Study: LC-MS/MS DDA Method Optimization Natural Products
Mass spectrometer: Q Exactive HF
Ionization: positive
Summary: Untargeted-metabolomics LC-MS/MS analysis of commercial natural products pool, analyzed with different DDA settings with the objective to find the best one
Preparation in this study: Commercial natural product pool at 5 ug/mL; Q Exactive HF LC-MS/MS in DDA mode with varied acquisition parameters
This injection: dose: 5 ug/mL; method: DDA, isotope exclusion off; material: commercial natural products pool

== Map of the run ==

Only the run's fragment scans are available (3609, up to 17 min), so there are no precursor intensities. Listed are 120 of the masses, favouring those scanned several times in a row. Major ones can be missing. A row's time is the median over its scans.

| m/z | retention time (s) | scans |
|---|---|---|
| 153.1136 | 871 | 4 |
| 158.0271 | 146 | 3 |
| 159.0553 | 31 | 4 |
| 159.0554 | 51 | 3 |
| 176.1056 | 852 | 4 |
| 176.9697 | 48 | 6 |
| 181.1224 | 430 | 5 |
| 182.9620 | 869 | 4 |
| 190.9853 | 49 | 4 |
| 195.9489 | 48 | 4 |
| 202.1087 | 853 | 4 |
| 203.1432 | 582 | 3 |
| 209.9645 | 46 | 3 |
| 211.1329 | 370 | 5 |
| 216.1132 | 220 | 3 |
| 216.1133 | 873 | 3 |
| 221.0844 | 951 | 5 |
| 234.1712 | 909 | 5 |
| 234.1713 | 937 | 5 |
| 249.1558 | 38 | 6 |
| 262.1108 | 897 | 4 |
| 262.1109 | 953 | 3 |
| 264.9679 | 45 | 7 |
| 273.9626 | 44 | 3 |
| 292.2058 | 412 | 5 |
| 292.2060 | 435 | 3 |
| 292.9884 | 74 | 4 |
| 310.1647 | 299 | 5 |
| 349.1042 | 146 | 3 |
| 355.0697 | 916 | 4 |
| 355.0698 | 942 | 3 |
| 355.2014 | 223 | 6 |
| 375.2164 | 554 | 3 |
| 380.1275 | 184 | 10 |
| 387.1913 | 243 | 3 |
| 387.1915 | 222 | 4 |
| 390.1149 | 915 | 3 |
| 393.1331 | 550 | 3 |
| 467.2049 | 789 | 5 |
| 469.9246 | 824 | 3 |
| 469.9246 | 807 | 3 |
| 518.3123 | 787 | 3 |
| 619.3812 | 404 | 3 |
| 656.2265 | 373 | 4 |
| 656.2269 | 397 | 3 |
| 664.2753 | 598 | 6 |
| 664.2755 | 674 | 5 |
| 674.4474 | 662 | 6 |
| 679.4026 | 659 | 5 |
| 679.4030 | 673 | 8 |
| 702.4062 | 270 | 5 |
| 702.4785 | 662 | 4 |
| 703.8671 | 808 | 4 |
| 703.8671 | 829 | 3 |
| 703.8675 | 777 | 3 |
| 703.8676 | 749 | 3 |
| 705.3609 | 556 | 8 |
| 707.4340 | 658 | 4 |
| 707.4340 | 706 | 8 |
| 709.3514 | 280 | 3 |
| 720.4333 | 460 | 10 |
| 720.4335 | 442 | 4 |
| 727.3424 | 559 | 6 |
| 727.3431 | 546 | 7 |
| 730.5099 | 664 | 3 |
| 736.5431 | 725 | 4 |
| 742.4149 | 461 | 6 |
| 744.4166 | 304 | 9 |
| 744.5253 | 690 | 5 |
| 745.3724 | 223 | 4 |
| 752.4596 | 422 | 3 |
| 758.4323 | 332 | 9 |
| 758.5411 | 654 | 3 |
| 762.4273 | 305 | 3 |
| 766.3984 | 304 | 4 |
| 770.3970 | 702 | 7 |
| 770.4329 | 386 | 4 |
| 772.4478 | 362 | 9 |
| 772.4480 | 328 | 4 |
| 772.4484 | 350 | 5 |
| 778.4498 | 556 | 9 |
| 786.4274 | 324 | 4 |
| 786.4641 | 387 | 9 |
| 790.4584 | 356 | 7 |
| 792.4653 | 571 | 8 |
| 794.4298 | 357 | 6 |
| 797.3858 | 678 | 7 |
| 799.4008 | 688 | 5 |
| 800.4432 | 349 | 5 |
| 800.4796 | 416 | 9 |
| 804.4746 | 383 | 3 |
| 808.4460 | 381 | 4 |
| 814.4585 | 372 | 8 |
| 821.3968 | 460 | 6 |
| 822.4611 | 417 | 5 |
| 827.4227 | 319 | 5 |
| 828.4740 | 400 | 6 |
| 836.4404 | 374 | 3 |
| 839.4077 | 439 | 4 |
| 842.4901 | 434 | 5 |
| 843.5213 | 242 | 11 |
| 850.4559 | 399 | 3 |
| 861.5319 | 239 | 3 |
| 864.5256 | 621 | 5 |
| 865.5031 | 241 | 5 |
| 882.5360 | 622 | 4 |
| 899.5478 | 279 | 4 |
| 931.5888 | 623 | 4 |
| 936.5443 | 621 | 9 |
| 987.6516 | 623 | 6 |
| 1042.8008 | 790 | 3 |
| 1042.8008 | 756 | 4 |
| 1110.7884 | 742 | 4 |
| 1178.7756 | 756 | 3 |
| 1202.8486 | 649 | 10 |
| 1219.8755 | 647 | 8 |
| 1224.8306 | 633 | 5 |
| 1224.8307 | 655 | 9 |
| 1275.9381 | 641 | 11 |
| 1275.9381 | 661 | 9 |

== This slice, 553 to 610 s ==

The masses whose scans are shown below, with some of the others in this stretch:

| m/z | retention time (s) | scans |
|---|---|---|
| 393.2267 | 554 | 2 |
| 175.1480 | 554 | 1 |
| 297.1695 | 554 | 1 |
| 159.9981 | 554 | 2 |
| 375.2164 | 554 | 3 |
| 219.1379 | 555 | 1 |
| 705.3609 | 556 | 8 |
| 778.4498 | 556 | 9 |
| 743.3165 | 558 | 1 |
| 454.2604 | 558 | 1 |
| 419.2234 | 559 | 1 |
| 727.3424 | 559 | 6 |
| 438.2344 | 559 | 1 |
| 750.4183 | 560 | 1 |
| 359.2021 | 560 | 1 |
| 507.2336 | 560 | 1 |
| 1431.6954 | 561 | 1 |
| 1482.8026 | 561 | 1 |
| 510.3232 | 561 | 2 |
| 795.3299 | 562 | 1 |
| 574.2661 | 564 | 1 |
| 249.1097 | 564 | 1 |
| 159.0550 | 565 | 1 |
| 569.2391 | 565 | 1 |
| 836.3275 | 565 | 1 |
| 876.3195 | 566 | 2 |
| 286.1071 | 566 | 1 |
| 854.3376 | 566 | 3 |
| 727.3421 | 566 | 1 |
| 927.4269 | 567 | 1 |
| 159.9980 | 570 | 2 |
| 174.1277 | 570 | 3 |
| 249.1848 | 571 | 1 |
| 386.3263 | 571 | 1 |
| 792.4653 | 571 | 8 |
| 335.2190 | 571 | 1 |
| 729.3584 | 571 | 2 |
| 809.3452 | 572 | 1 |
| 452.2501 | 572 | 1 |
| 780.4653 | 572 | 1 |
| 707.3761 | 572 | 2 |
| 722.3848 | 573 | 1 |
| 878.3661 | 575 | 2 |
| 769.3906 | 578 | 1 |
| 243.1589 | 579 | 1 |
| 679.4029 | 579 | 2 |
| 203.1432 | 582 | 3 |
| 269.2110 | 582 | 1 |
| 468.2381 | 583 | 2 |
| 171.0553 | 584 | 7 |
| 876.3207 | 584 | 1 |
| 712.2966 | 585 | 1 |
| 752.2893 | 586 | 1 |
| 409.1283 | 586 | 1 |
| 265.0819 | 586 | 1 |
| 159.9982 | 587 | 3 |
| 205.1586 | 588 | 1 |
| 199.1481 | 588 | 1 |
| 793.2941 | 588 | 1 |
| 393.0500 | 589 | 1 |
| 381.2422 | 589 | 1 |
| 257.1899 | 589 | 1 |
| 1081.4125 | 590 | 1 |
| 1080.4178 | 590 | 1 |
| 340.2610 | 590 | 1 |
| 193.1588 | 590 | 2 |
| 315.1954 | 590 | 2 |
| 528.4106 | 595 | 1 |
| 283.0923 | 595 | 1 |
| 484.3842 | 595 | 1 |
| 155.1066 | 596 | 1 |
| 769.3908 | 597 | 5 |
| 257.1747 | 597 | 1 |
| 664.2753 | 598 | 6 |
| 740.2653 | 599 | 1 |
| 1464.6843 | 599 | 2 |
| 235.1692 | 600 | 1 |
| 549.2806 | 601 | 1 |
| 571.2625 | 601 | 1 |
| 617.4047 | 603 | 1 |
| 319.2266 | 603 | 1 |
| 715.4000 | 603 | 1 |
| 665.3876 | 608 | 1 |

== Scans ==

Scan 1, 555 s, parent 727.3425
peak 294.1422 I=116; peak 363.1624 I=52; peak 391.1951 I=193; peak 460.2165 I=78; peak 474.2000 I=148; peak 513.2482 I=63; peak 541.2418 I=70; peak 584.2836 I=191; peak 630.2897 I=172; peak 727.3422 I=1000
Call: Tentatively Antibiotic A-54556B, CC=CC=CC=CC(=O)NC(Cc1ccccc1)C(=O)NC1COC(=O)C2CCCN2C(=O)C(C)NC(=O)C(C)N(C)C(=O)C2CCCN2C1=O or a related isomer (C37H48N6O8, [M+Na]+). Confidence 0.62. Class: Peptidomimetics.
Peak assignments:
  727.3422: C37H48N6NaO8+ precursor
  630.2897: C32H41N5NaO7+ (loss of C5H7NO)
  584.2836: C31H39N5NaO5+
  460.2165: C20H31N5NaO6+
  363.1624: C12H23N6O7+

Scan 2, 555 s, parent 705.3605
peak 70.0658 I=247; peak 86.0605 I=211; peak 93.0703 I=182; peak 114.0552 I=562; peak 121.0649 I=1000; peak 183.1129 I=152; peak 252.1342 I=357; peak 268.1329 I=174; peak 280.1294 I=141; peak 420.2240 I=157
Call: Appears at about the same time as scan 1, and together they fit one molecule, C37H48N6O8, as [M+Na]+ there and [M+H]+ here. Tentatively Antibiotic A-54556B, CC=CC=CC=CC(=O)NC(Cc1ccccc1)C(=O)NC1COC(=O)C2CCCN2C(=O)C(C)NC(=O)C(C)N(C)C(=O)C2CCCN2C1=O or a related isomer (C37H48N6O8, [M+H]+). Confidence 0.70. Class: Peptidomimetics.
Peak assignments:
  420.2240: C20H30N5O5+
  280.1294: C13H18N3O4+
  268.1329: C17H18NO2+
  252.1342: C12H18N3O3+
  183.1129: C9H15N2O2+
  121.0649: C8H9O+
  114.0552: C5H8NO2+
  93.0703: C7H9+
  86.0605: C4H8NO+
  70.0658: C4H8N+

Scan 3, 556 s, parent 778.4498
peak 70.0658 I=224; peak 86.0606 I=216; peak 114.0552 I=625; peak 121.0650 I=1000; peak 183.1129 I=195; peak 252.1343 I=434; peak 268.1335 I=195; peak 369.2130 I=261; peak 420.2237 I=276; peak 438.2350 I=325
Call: Fragments with one fitting formula: 121.0650 C8H9O+, 114.0552 C5H8NO2+, 86.0606 C4H8NO+.

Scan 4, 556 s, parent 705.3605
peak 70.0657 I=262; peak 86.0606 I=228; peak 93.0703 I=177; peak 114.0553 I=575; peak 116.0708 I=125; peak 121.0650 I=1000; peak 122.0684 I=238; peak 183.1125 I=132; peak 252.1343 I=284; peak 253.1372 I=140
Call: Appears at about the same time as scan 1, and the two masses fit one molecule, C37H48N6O8, as [M+Na]+ there and [M+H]+ here. Tentatively Antibiotic A-54556B, CC=CC=CC=CC(=O)NC(Cc1ccccc1)C(=O)NC1COC(=O)C2CCCN2C(=O)C(C)NC(=O)C(C)N(C)C(=O)C2CCCN2C1=O or a related isomer (C37H48N6O8, [M+H]+). Confidence 0.56. Class: Peptidomimetics.
Peak assignments:
  252.1343: C12H18N3O3+
  183.1125: C9H15N2O2+
  121.0650: C8H9O+
  116.0708: C5H10NO2+
  114.0553: C5H8NO2+
  93.0703: C7H9+
  86.0606: C4H8NO+
  70.0657: C4H8N+

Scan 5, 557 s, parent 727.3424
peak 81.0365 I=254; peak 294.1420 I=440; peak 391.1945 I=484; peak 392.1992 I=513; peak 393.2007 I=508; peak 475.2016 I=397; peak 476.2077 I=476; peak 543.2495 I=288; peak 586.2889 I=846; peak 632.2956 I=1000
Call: Ion C37H48N6NaO8+, likely [M+Na]+ of C37H48N6O8; structure open. Confidence 0.79.
Peak assignments:
  543.2495: C32H35N2O6+
  476.2077: C28H30NO6+
  392.1992: C26H27NNaO+
Candidates for C37H48N6O8 [M+Na]+, with the chance of each:
  Antibiotic A-54556B, CC=CC=CC=CC(=O)NC(Cc1ccccc1)C(=O)NC1COC(=O)C2CCCN2C(=O)C(C)NC(=O)C(C)N(C)C(=O)C2CCCN2C1=O 0.48
  none of these 0.52

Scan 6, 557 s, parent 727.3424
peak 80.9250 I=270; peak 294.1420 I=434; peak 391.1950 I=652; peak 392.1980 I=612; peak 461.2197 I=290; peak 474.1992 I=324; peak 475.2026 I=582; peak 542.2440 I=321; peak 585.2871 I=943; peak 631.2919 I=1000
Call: Tentative composition C37H48N6NaO8+. Confidence 0.86. Class: Peptidomimetics.
Peak assignments:
  542.2440: C35H32N3O3+

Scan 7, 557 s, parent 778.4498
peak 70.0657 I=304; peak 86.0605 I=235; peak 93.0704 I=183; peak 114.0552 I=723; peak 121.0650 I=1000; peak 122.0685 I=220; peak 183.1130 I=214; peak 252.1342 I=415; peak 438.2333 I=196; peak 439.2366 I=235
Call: Fragments with one fitting formula: 121.0650 C8H9O+, 114.0552 C5H8NO2+, 93.0704 C7H9+, 86.0605 C4H8NO+.

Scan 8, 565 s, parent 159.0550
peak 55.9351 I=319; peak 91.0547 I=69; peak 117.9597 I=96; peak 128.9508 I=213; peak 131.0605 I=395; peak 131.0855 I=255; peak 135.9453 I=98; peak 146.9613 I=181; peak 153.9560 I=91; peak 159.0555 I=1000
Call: Reads as inorganic or metal-containing ion. This scan alone may not settle the call. Confidence 0.78.

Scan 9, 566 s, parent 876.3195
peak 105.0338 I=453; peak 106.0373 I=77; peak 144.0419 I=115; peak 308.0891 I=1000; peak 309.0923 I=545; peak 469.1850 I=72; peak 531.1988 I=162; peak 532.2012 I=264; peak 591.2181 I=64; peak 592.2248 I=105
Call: C47H51NO14, [M+Na]+: Paclitaxel or an isomer (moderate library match). CC(=O)OC1C(=O)C2(C)C(O)CC3OCC3(OC(C)=O)C2C(OC(=O)c2ccccc2)C2(O)CC(OC(=O)C(O)C(NC(=O)c3ccccc3)c3ccccc3)C(C)=C1C2(C)C The spectrum does not separate it from Taxol (CC(=O)OC1=C2C(C)C(OC(=O)C(O)C(NC(=O)c3ccccc3)c3ccccc3)CC(O)(C(OC(=O)c3ccccc3)C3C4(OC(C)=O)COC4CC(O)C3(C)C1=O)C2(C)C). (Lipids and lipid-like molecules > Prenol lipids).
Peak assignments:
  532.2012: C21H35NNaO13+
  531.1988: C29H32NaO8+
  309.0923: C22H13O2+
  308.0891: C16H15NNaO4+
  105.0338: C7H5O+

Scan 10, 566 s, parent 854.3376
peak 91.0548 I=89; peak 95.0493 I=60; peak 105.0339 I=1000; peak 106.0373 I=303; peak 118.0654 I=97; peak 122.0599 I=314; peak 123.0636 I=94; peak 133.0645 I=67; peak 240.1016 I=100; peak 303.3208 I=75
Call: Appears at about the same time as scan 9, and together they fit one molecule, C47H51NO14, as [M+Na]+ there and [M+H]+ here. [M+H]+ of C47H51NO14: Paclitaxel, CC(=O)OC1C(=O)C2(C)C(O)CC3OCC3(OC(C)=O)C2C(OC(=O)c2ccccc2)C2(O)CC(OC(=O)C(O)C(NC(=O)c3ccccc3)c3ccccc3)C(C)=C1C2(C)C, or an isomer much like it. Confidence 0.98. Class: Prenol lipids.
Peak assignments:
  240.1016: C15H14NO2+
  133.0645: C9H9O+
  122.0599: C7H8NO+
  118.0654: C8H8N+
  105.0339: C7H5O+
  95.0493: C6H7O+
  91.0548: C7H7+
Candidates for C47H51NO14 [M+H]+, with the chance of each:
  Paclitaxel, CC(=O)OC1C(=O)C2(C)C(O)CC3OCC3(OC(C)=O)C2C(OC(=O)c2ccccc2)C2(O)CC(OC(=O)C(O)C(NC(=O)c3ccccc3)c3ccccc3)C(C)=C1C2(C)C 0.17
  CC(=O)OC1C(=O)C2(C)C(O)CC3OCC3(OC(=O)c3ccccc3)C2C(OC(C)=O)C2(O)CC(OC(=O)C(O)C(NC(=O)c3ccccc3)c3ccccc3)C(C)=C1C2(C)C 0.05
  CC(=O)OC1C(=O)C2(C)C(O)CC(OC(C)=O)C3(CO3)C2C(OC(=O)c2ccccc2)C2(O)CC(OC(=O)C(O)C(NC(=O)c3ccccc3)c3ccccc3)C(C)=C1C2(C)C 0.05
  COC(=O)C12COC1CC(O)C1(C)C(=O)C(OC(C)=O)C3=C(C)C(OC(=O)C(O)C(NC(=O)c4ccccc4)c4ccccc4)CC(O)(C(OC(=O)c4ccccc4)C12)C3(C)C 0.04
  C=C(C)C12CC(OC(=O)C(O)C(NC(=O)c3ccccc3)c3ccccc3)C(C)=C1C(OC(C)=O)C(=O)C1(C)C(O)CC(O)C(O)(COC(C)=O)C1C2OC(=O)c1ccccc1 0.04
  none of these 0.65

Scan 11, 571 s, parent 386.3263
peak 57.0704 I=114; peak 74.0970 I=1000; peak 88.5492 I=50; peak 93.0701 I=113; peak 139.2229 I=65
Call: Composition C22H44NO4+; not identified further. Confidence 0.97.
Peak assignments:
  93.0701: C7H9+
  74.0970: C4H12N+
  57.0704: C4H9+

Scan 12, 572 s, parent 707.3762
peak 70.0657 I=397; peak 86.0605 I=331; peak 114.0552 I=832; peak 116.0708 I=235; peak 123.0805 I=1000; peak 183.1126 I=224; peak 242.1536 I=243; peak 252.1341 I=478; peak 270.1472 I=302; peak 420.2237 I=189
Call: Ion C37H51N6O8+, likely [M+H]+ of C37H50N6O8; structure open. Confidence 0.96. Class: Peptidomimetics.
Peak assignments:
  420.2237: C20H30N5O5+
  252.1341: C12H18N3O3+
  242.1536: C16H20NO+
  183.1126: C9H15N2O2+
  123.0805: C8H11O+
  116.0708: C5H10NO2+
  114.0552: C5H8NO2+
  86.0605: C4H8NO+
  70.0657: C4H8N+
Candidates for C37H50N6O8 [M+H]+, with the chance of each:
  CCCC=CC=CC(=O)NC(Cc1ccccc1)C(=O)NC1COC(=O)C2CCCN2C(=O)C(C)NC(=O)C(C)N(C)C(=O)C2CCCN2C1=O (in silico) 0.19
  none of these 0.81

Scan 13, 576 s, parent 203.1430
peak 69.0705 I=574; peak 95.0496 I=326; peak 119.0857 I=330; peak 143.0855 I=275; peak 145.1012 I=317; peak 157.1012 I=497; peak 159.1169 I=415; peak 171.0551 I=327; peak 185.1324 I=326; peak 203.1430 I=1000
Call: Composition C14H19O+; not identified further. Confidence 1.00.
Peak assignments:
  203.1430: C14H19O+ precursor
  185.1324: C14H17+ (loss of H2O)
  159.1169: C12H15+ (loss of C2H4O)
  157.1012: C12H13+ (loss of C2H6O)
  145.1012: C11H13+ (loss of C3H6O)
  143.0855: C11H11+ (loss of C3H8O)
  119.0857: C9H11+ (loss of C5H8O)
  95.0496: C6H7O+
  69.0705: C5H9+

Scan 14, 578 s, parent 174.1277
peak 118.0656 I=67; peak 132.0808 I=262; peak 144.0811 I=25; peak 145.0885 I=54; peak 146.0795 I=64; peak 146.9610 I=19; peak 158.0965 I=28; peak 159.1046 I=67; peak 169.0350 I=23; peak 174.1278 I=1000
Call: [M+H]+ of C12H15N, probably 2,2,4-Trimethyl-1,2-dihydroquinoline, CC1=CC(C)(C)Nc2ccccc21. Confidence 0.87. Class: Quinolines and derivatives.
Peak assignments:
  174.1278: C12H16N+ precursor
  159.1046: C11H13N+•
  158.0965: C11H12N+ (loss of CH4)
  145.0885: C10H11N+•
  144.0811: C10H10N+ (loss of C2H6)
  132.0808: C9H10N+ (loss of C3H6)
  118.0656: C8H8N+ (loss of C4H8)
Candidates for C12H15N [M+H]+, with the chance of each:
  2,2,4-Trimethyl-1,2-dihydroquinoline, CC1=CC(C)(C)Nc2ccccc21 0.87
  none of these 0.13

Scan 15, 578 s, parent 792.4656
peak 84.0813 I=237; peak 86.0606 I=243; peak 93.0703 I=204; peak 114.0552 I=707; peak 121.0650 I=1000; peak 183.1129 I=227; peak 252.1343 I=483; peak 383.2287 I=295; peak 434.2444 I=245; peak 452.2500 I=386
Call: Fragments with one fitting formula: 121.0650 C8H9O+, 114.0552 C5H8NO2+, 93.0703 C7H9+, 86.0606 C4H8NO+, 84.0813 C5H10N+.

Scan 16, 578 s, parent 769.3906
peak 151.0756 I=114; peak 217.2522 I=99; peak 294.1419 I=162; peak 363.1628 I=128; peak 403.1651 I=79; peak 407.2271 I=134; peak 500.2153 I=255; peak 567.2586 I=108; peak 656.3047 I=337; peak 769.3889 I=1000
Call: Tentative composition C41H57N2O12+. This scan alone may not settle the call. Confidence 0.85.
Peak assignments:
  769.3889: C41H57N2O12+ precursor
  567.2586: C32H39O9+
  500.2153: C26H32N2O8+•
  407.2271: C19H35O9+
  403.1651: C24H23N2O4+
  363.1628: C26H21NO+•
  151.0756: C9H11O2+

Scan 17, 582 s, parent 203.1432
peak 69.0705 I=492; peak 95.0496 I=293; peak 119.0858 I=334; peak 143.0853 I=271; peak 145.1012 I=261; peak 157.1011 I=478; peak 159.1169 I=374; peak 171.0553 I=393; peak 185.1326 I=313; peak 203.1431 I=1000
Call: Composition C14H19O+; not identified further. Confidence 1.00.
Peak assignments:
  203.1431: C14H19O+ precursor
  185.1326: C14H17+ (loss of H2O)
  159.1169: C12H15+ (loss of C2H4O)
  157.1011: C12H13+ (loss of C2H6O)
  145.1012: C11H13+ (loss of C3H6O)
  143.0853: C11H11+ (loss of C3H8O)
  119.0858: C9H11+ (loss of C5H8O)
  95.0496: C6H7O+
  69.0705: C5H9+

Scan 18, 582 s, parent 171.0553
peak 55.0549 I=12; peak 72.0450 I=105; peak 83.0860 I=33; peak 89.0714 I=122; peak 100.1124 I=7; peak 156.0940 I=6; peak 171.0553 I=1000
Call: Tentative composition C10H7N2O+. Possibly formed in the source.

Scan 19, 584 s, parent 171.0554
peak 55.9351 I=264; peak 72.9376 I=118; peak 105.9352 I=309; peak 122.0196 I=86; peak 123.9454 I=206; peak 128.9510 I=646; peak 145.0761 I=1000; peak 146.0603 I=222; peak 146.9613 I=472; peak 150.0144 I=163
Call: No confident match or formula.

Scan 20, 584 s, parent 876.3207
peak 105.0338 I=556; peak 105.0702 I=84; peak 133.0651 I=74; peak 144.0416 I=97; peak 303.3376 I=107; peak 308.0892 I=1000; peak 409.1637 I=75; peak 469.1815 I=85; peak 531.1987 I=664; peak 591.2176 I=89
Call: Tentatively Paclitaxel, CC(=O)OC1C(=O)C2(C)C(O)CC3OCC3(OC(C)=O)C2C(OC(=O)c2ccccc2)C2(O)CC(OC(=O)C(O)C(NC(=O)c3ccccc3)c3ccccc3)C(C)=C1C2(C)C (C47H51NO14, [M+Na]+). Confidence 0.54. Class: Prenol lipids.
Peak assignments:
  531.1987: C29H32NaO8+
  469.1815: C33H25O3+
  409.1637: C22H26NaO6+
  308.0892: C16H15NNaO4+
  144.0416: C7H7NNaO+
  133.0651: C9H9O+
  105.0702: C8H9+
  105.0338: C7H5O+
Candidates for C47H51NO14 [M+Na]+, with the chance of each:
  Paclitaxel, CC(=O)OC1C(=O)C2(C)C(O)CC3OCC3(OC(C)=O)C2C(OC(=O)c2ccccc2)C2(O)CC(OC(=O)C(O)C(NC(=O)c3ccccc3)c3ccccc3)C(C)=C1C2(C)C 0.54
  CC(=O)OC1C(=O)C2(C)C(O)CC3OCC3(OC(=O)c3ccccc3)C2C(OC(C)=O)C2(O)CC(OC(=O)C(O)C(NC(=O)c3ccccc3)c3ccccc3)C(C)=C1C2(C)C 0.05
  CC(=O)OC1C(=O)C2(C)C(O)CC(OC(C)=O)C3(CO3)C2C(OC(=O)c2ccccc2)C2(O)CC(OC(=O)C(O)C(NC(=O)c3ccccc3)c3ccccc3)C(C)=C1C2(C)C 0.04
  none of these 0.37

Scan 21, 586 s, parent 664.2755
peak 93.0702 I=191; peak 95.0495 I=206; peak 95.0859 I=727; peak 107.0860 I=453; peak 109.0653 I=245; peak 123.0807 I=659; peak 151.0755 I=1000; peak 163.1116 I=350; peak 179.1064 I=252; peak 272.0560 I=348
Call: Composition C36H42NO11+; not identified further. Confidence 0.93.
Peak assignments:
  272.0560: C14H10NO5+
  179.1064: C11H15O2+
  163.1116: C11H15O+
  151.0755: C9H11O2+
  123.0807: C8H11O+
  109.0653: C7H9O+
  107.0860: C8H11+
  95.0859: C7H11+
  95.0495: C6H7O+
  93.0702: C7H9+

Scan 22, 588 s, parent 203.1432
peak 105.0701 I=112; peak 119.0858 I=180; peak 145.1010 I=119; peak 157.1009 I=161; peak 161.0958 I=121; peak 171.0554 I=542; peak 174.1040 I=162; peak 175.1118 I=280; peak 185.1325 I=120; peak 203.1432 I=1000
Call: Composition C14H19O+; not identified further. Confidence 1.00.
Peak assignments:
  203.1432: C14H19O+ precursor
  185.1325: C14H17+ (loss of H2O)
  175.1118: C12H15O+ (loss of C2H4)
  174.1040: C12H14O+•
  161.0958: C11H13O+ (loss of C3H6)
  157.1009: C12H13+ (loss of C2H6O)
  145.1010: C11H13+ (loss of C3H6O)
  119.0858: C9H11+ (loss of C5H8O)
  105.0701: C8H9+ (loss of C6H10O)

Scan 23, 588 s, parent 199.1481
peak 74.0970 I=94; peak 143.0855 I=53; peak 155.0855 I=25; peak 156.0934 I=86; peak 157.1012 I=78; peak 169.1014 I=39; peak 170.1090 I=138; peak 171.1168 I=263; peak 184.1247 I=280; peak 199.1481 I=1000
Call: Composition C15H19+; not identified further. Confidence 1.00.
Peak assignments:
  199.1481: C15H19+ precursor
  184.1247: C14H16+•
  171.1168: C13H15+ (loss of C2H4)
  170.1090: C13H14+•
  169.1014: C13H13+ (loss of C2H6)
  157.1012: C12H13+ (loss of C3H6)
  156.0934: C12H12+•
  155.0855: C12H11+ (loss of C3H8)
  143.0855: C11H11+ (loss of C4H8)

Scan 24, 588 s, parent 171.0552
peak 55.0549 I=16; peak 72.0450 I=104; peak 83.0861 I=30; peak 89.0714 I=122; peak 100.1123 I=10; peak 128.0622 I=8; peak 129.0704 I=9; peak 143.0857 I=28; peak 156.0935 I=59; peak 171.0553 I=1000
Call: Fragments with one fitting formula: 89.0714 C3H9N2O+.

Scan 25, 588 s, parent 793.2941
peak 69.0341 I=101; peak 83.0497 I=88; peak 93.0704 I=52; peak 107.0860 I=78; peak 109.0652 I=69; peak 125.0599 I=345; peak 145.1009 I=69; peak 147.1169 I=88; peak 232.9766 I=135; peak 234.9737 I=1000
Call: Fragments with one fitting formula: 147.1169 C11H15+, 125.0599 C7H9O2+, 109.0652 C7H9O+, 107.0860 C8H11+, 93.0704 C7H9+, 83.0497 C5H7O+.

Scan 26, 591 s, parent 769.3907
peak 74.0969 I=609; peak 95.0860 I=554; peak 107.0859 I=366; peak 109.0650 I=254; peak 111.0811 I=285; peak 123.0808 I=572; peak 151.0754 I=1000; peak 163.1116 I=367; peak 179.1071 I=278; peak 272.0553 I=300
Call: Ion C41H57N2O12+, likely [M+H]+ of C41H56N2O12; structure open. Confidence 0.85.
Peak assignments:
  272.0553: C14H10NO5+
  179.1071: C11H15O2+
  163.1116: C11H15O+
  151.0754: C9H11O2+
  123.0808: C8H11O+
  111.0811: C7H11O+
  109.0650: C7H9O+
  107.0859: C8H11+
  95.0860: C7H11+
  74.0969: C4H12N+
Candidates for C41H56N2O12 [M+H]+, with the chance of each:
  CCN(CC)C(=O)COc1cc2c(O)c3c(O)c(C)c4c(c13)C(=O)C(C)(OC=CC(OC)C(C)C(O)C(C)C(O)C(C)C(O)C(C)C=CC=C(C)C(=O)N2)O4 0.29
  CCCNCc1c2c(O)c3c(O)c(C)c4c(c3c1O)C(=O)C(C)(OC=CC(OC)C(C)C(OC(C)=O)C(C)C(O)C(C)C(O)C(C)C=CC=C(C)C(=O)N2)O4 0.07
  none of these 0.64

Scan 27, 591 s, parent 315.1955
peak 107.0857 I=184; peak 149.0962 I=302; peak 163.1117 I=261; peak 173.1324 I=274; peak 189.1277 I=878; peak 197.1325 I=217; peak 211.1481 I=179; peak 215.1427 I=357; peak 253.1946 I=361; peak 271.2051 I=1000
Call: Composition C20H27O3+; not identified further. Confidence 0.97.
Peak assignments:
  271.2051: C19H27O+ (loss of CO2)
  253.1946: C19H25+ (loss of CH2O3)
  215.1427: C15H19O+
  211.1481: C16H19+
  197.1325: C15H17+
  189.1277: C13H17O+
  173.1324: C13H17+
  163.1117: C11H15O+
  149.0962: C10H13O+
  107.0857: C8H11+
Candidates for C20H28O4 [M+H-H2O]+, with the chance of each:
  CC(C)c1ccc2c(c1)C(OO)CC1C(C)(C(=O)O)CCCC21C 0.07
  C=CC1(C)CCC2=C(C(=O)CC3C(C)(C(=O)O)CCCC23C)C1O 0.05
  none of these 0.88

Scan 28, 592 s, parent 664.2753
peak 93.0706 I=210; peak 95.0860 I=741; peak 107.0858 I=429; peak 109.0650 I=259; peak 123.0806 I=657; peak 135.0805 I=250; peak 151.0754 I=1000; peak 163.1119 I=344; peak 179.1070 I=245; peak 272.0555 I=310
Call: Composition C36H42NO11+; not identified further. Confidence 0.93.
Peak assignments:
  272.0555: C14H10NO5+
  179.1070: C11H15O2+
  163.1119: C11H15O+
  151.0754: C9H11O2+
  135.0805: C9H11O+
  123.0806: C8H11O+
  109.0650: C7H9O+
  107.0858: C8H11+
  95.0860: C7H11+
  93.0706: C7H9+

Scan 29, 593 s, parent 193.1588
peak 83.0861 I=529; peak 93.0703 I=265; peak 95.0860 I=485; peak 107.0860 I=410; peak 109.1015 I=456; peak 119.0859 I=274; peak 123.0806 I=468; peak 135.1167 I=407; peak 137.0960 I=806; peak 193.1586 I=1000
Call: Ion C13H21O+, likely [M+H]+ of C13H20O; structure open. Confidence 0.80.
Peak assignments:
  193.1586: C13H21O+ precursor
  137.0960: C9H13O+ (loss of C4H8)
  135.1167: C10H15+ (loss of C3H6O)
  123.0806: C8H11O+ (loss of C5H10)
  119.0859: C9H11+ (loss of C4H10O)
  109.1015: C8H13+ (loss of C5H8O)
  107.0860: C8H11+ (loss of C5H10O)
  95.0860: C7H11+ (loss of C6H10O)
  93.0703: C7H9+
  83.0861: C6H11+
Candidates for C13H20O [M+H]+, with the chance of each:
  beta-ionone, CC(=O)C=CC1=C(C)CCCC1(C)C 0.29
  2-methyl-3-(2,6,6-trimethylcyclohex-2-en-1-yl)prop-2-enal, CC(C=O)=CC1C(C)=CCCC1(C)C 0.04
  3a,6-dimethyl-6a-propan-2-yl-3,4-dihydro-1H-pentalen-2-one, CC1=CCC2(C)CC(=O)CC12C(C)C 0.04
  CC(C)=C1CCC2(C)CC(=O)CC12C 0.03
  none of these 0.60

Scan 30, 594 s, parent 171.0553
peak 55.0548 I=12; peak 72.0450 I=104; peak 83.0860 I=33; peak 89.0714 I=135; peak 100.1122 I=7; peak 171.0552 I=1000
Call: Fragments with one fitting formula: 89.0714 C3H9N2O+.

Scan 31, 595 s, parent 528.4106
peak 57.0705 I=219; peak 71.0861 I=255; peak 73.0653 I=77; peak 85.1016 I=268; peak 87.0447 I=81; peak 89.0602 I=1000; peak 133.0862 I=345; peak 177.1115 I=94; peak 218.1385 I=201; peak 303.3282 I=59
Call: Composition C26H58NO9+; not identified further. Confidence 1.00. Class: Organooxygen compounds.
Peak assignments:
  218.1385: C10H20NO4+
  177.1115: C8H17O4+
  133.0862: C6H13O3+
  89.0602: C4H9O2+
  87.0447: C4H7O2+
  85.1016: C6H13+
  73.0653: C4H9O+
  71.0861: C5H11+
  57.0705: C4H9+

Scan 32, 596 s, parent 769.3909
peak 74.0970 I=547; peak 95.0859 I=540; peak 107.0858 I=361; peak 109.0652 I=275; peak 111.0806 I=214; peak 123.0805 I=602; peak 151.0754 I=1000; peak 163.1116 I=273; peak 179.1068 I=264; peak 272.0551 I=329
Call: Ion C41H57N2O12+, likely [M+H]+ of C41H56N2O12; structure open. Confidence 0.86.
Peak assignments:
  272.0551: C14H10NO5+
  179.1068: C11H15O2+
  163.1116: C11H15O+
  151.0754: C9H11O2+
  123.0805: C8H11O+
  111.0806: C7H11O+
  109.0652: C7H9O+
  107.0858: C8H11+
  95.0859: C7H11+
  74.0970: C4H12N+
Candidates for C41H56N2O12 [M+H]+, with the chance of each:
  CCN(CC)C(=O)COc1cc2c(O)c3c(O)c(C)c4c(c13)C(=O)C(C)(OC=CC(OC)C(C)C(O)C(C)C(O)C(C)C(O)C(C)C=CC=C(C)C(=O)N2)O4 0.29
  CCCNCc1c2c(O)c3c(O)c(C)c4c(c3c1O)C(=O)C(C)(OC=CC(OC)C(C)C(OC(C)=O)C(C)C(O)C(C)C(O)C(C)C=CC=C(C)C(=O)N2)O4 0.07
  none of these 0.64

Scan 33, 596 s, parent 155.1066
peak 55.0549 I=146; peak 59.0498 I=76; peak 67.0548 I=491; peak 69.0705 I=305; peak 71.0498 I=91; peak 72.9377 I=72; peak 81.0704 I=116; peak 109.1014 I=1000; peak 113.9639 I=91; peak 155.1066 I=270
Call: Composition C9H15O2+; not identified further. Confidence 1.00.
Peak assignments:
  155.1066: C9H15O2+ precursor
  109.1014: C8H13+ (loss of CH2O2)
  81.0704: C6H9+ (loss of C3H6O2)
  71.0498: C4H7O+ (loss of C5H8O)
  69.0705: C5H9+ (loss of C4H6O2)
  67.0548: C5H7+ (loss of C4H8O2)
  59.0498: C3H7O+ (loss of C6H8O)
  55.0549: C4H7+

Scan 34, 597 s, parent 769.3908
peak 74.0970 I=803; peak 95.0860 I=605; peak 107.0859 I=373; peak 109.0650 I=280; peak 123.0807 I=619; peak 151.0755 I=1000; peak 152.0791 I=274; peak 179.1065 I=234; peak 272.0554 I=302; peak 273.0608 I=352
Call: Ion C41H57N2O12+, likely [M+H]+ of C41H56N2O12; structure open. Confidence 0.85.
Peak assignments:
  273.0608: C11H13O8+
  272.0554: C14H10NO5+
  179.1065: C11H15O2+
  151.0755: C9H11O2+
  123.0807: C8H11O+
  109.0650: C7H9O+
  107.0859: C8H11+
  95.0860: C7H11+
  74.0970: C4H12N+
Candidates for C41H56N2O12 [M+H]+, with the chance of each:
  CCN(CC)C(=O)COc1cc2c(O)c3c(O)c(C)c4c(c13)C(=O)C(C)(OC=CC(OC)C(C)C(O)C(C)C(O)C(C)C(O)C(C)C=CC=C(C)C(=O)N2)O4 0.29
  CCCNCc1c2c(O)c3c(O)c(C)c4c(c3c1O)C(=O)C(C)(OC=CC(OC)C(C)C(OC(C)=O)C(C)C(O)C(C)C(O)C(C)C=CC=C(C)C(=O)N2)O4 0.07
  none of these 0.64

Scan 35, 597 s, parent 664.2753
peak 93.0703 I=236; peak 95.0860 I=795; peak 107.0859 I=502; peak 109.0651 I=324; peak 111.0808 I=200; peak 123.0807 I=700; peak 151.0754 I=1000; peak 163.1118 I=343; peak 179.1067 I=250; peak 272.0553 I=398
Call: Composition C36H42NO11+; not identified further. Confidence 0.93.
Peak assignments:
  272.0553: C14H10NO5+
  179.1067: C11H15O2+
  163.1118: C11H15O+
  151.0754: C9H11O2+
  123.0807: C8H11O+
  111.0808: C7H11O+
  109.0651: C7H9O+
  107.0859: C8H11+
  95.0860: C7H11+
  93.0703: C7H9+

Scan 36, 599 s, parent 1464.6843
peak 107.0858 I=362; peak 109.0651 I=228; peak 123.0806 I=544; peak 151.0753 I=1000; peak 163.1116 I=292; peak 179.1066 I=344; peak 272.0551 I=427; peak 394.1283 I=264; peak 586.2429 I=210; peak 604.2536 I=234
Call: Fragments with one fitting formula: 163.1116 C11H15O+, 123.0806 C8H11O+, 109.0651 C7H9O+, 107.0858 C8H11+.

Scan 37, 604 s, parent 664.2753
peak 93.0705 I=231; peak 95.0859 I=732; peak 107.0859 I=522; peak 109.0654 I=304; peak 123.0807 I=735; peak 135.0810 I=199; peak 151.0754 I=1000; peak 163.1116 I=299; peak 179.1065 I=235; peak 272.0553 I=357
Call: Composition C36H42NO11+; not identified further. Confidence 0.93.
Peak assignments:
  272.0553: C14H10NO5+
  179.1065: C11H15O2+
  163.1116: C11H15O+
  151.0754: C9H11O2+
  135.0810: C9H11O+
  123.0807: C8H11O+
  109.0654: C7H9O+
  107.0859: C8H11+
  95.0859: C7H11+
  93.0705: C7H9+

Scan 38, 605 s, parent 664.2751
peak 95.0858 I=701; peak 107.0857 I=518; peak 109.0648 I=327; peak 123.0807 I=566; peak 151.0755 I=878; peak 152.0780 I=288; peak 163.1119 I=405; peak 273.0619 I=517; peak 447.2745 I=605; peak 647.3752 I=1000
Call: Ion C36H42NO11+, likely [M+H-H2O]+ of C36H43NO12; structure open. This scan alone may not settle the call. Confidence 0.85.
Peak assignments:
  163.1119: C11H15O+
  151.0755: C9H11O2+
  123.0807: C8H11O+
  109.0648: C7H9O+
  107.0857: C8H11+
  95.0858: C7H11+

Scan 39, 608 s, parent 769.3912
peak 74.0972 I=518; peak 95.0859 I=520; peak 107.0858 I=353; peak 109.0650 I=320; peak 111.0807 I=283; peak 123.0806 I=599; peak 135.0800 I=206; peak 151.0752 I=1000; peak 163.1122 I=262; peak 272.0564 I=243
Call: Ion C41H57N2O12+, likely [M+H]+ of C41H56N2O12; structure open. Confidence 0.86.
Peak assignments:
  272.0564: C14H10NO5+
  163.1122: C11H15O+
  151.0752: C9H11O2+
  135.0800: C9H11O+
  123.0806: C8H11O+
  111.0807: C7H11O+
  109.0650: C7H9O+
  107.0858: C8H11+
  95.0859: C7H11+
  74.0972: C4H12N+
Candidates for C41H56N2O12 [M+H]+, with the chance of each:
  CCN(CC)C(=O)COc1cc2c(O)c3c(O)c(C)c4c(c13)C(=O)C(C)(OC=CC(OC)C(C)C(O)C(C)C(O)C(C)C(O)C(C)C=CC=C(C)C(=O)N2)O4 0.29
  CCCNCc1c2c(O)c3c(O)c(C)c4c(c3c1O)C(=O)C(C)(OC=CC(OC)C(C)C(OC(C)=O)C(C)C(O)C(C)C(O)C(C)C=CC=C(C)C(=O)N2)O4 0.07
  none of these 0.64

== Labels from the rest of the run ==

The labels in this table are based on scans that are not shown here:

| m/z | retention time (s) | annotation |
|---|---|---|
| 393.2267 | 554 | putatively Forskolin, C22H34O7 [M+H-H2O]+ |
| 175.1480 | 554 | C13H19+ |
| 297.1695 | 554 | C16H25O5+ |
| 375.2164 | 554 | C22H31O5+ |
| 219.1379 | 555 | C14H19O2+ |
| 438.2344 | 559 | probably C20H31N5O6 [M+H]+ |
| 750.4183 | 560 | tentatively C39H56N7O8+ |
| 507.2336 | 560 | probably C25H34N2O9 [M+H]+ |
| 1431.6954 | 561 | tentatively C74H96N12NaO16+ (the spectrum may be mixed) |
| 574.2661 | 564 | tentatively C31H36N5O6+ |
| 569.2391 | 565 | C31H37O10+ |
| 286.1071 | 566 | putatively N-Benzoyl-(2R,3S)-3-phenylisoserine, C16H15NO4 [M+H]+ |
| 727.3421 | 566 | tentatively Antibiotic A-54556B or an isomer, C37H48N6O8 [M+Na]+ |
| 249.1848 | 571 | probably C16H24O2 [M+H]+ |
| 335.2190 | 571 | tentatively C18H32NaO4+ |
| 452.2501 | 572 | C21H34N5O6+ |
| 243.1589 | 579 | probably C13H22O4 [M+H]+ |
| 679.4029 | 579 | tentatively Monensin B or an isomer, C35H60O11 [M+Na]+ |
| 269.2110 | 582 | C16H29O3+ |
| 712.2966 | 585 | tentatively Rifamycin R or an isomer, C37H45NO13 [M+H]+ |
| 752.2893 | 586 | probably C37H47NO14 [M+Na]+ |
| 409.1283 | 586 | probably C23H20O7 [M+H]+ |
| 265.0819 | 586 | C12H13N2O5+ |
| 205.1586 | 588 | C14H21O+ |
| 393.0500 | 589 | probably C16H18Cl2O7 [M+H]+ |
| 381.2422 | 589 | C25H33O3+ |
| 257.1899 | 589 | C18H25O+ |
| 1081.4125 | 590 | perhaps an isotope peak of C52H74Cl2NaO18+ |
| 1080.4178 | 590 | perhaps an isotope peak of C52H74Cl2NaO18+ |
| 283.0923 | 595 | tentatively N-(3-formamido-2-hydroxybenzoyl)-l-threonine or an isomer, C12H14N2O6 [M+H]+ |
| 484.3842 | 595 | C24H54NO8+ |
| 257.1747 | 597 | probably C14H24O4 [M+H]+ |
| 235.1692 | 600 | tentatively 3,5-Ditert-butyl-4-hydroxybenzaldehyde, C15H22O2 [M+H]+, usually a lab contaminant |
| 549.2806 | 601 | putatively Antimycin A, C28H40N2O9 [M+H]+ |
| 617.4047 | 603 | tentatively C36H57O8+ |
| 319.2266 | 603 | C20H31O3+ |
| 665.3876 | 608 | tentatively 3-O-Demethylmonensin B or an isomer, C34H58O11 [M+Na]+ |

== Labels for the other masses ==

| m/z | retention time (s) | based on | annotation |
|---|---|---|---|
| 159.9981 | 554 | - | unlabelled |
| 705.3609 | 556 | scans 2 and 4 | tentatively Antibiotic A-54556B or an isomer, C37H48N6O8 [M+H]+ |
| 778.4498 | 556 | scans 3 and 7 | unlabelled |
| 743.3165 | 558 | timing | probably [M+K]+ of the molecule that gives 705.3609 (tentatively Antibiotic A-54556B or an isomer) |
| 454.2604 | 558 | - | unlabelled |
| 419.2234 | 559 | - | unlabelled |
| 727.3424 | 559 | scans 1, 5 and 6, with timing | probably [M+Na]+ of the molecule that gives 705.3609 (tentatively Antibiotic A-54556B or an isomer) |
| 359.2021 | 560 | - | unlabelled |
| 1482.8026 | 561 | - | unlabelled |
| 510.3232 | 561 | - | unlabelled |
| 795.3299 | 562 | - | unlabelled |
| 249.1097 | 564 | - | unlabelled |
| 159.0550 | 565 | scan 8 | probably an inorganic or metal-containing ion |
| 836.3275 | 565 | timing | probably [M+H-H2O]+ of the molecule that gives 854.3376 (Paclitaxel or an isomer) |
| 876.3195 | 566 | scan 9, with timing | probably [M+Na]+ of the molecule that gives 854.3376 (Paclitaxel or an isomer) |
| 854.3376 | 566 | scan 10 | Paclitaxel or an isomer, C47H51NO14 [M+H]+ |
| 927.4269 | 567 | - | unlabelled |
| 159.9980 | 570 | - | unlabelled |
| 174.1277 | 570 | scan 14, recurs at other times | likely 2,2,4-Trimethyl-1,2-dihydroquinoline, C12H15N [M+H]+, usually a lab contaminant (perhaps background, or a peak's tail) |
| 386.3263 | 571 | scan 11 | C22H44NO4+ |
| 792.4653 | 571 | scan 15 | unlabelled |
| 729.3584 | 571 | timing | probably [M+Na]+ of the molecule that gives 707.3761 (C37H50N6O8) |
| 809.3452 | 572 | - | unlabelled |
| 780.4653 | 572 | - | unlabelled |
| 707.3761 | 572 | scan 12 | probably C37H50N6O8 [M+H]+ |
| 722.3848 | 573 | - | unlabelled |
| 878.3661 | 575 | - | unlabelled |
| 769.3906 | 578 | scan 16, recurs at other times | tentatively C41H57N2O12+ (perhaps background, or a peak's tail) |
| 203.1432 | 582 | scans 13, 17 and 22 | C14H19O+ |
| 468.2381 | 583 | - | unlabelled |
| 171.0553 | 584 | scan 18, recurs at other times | tentatively C10H7N2O+ (perhaps background, or a peak's tail) |
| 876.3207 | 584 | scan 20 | tentatively Paclitaxel, C47H51NO14 [M+Na]+ |
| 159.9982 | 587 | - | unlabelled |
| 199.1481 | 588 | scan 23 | C15H19+ |
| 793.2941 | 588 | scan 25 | unlabelled |
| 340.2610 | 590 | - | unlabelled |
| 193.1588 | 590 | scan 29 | probably C13H20O [M+H]+ |
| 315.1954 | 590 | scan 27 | C20H27O3+ |
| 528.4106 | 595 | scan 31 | C26H58NO9+ |
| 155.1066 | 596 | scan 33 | C9H15O2+ |
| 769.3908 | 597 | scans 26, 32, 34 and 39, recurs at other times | probably C41H56N2O12 [M+H]+ (perhaps background, or a peak's tail) |
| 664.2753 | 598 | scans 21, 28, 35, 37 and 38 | probably C36H43NO12 [M+H-H2O]+ |
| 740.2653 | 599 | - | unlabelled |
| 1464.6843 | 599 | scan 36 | unlabelled |
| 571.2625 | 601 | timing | probably [M+Na]+ of the molecule that gives 549.2806 (putatively Antimycin A) |
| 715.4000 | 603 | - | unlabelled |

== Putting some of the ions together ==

- At 556 s, 3 masses probably come from one molecule, tentatively Antibiotic A-54556B or an isomer (C37H48N6O8): 705.3609 [M+H]+, 727.3424 [M+Na]+ and 743.3165 [M+K]+.
- At 566 s, 3 masses probably come from one molecule, Paclitaxel or an isomer (C47H51NO14): 854.3376 [M+H]+, 876.3195 [M+Na]+ and 836.3275 [M+H-H2O]+.
- At 572 s, 2 masses probably come from one molecule, C37H50N6O8: 707.3761 [M+H]+ and 729.3584 [M+Na]+.
- At 601 s, 2 masses probably come from one molecule, putatively Antimycin A (C28H40N2O9): 549.2806 [M+H]+ and 571.2625 [M+Na]+.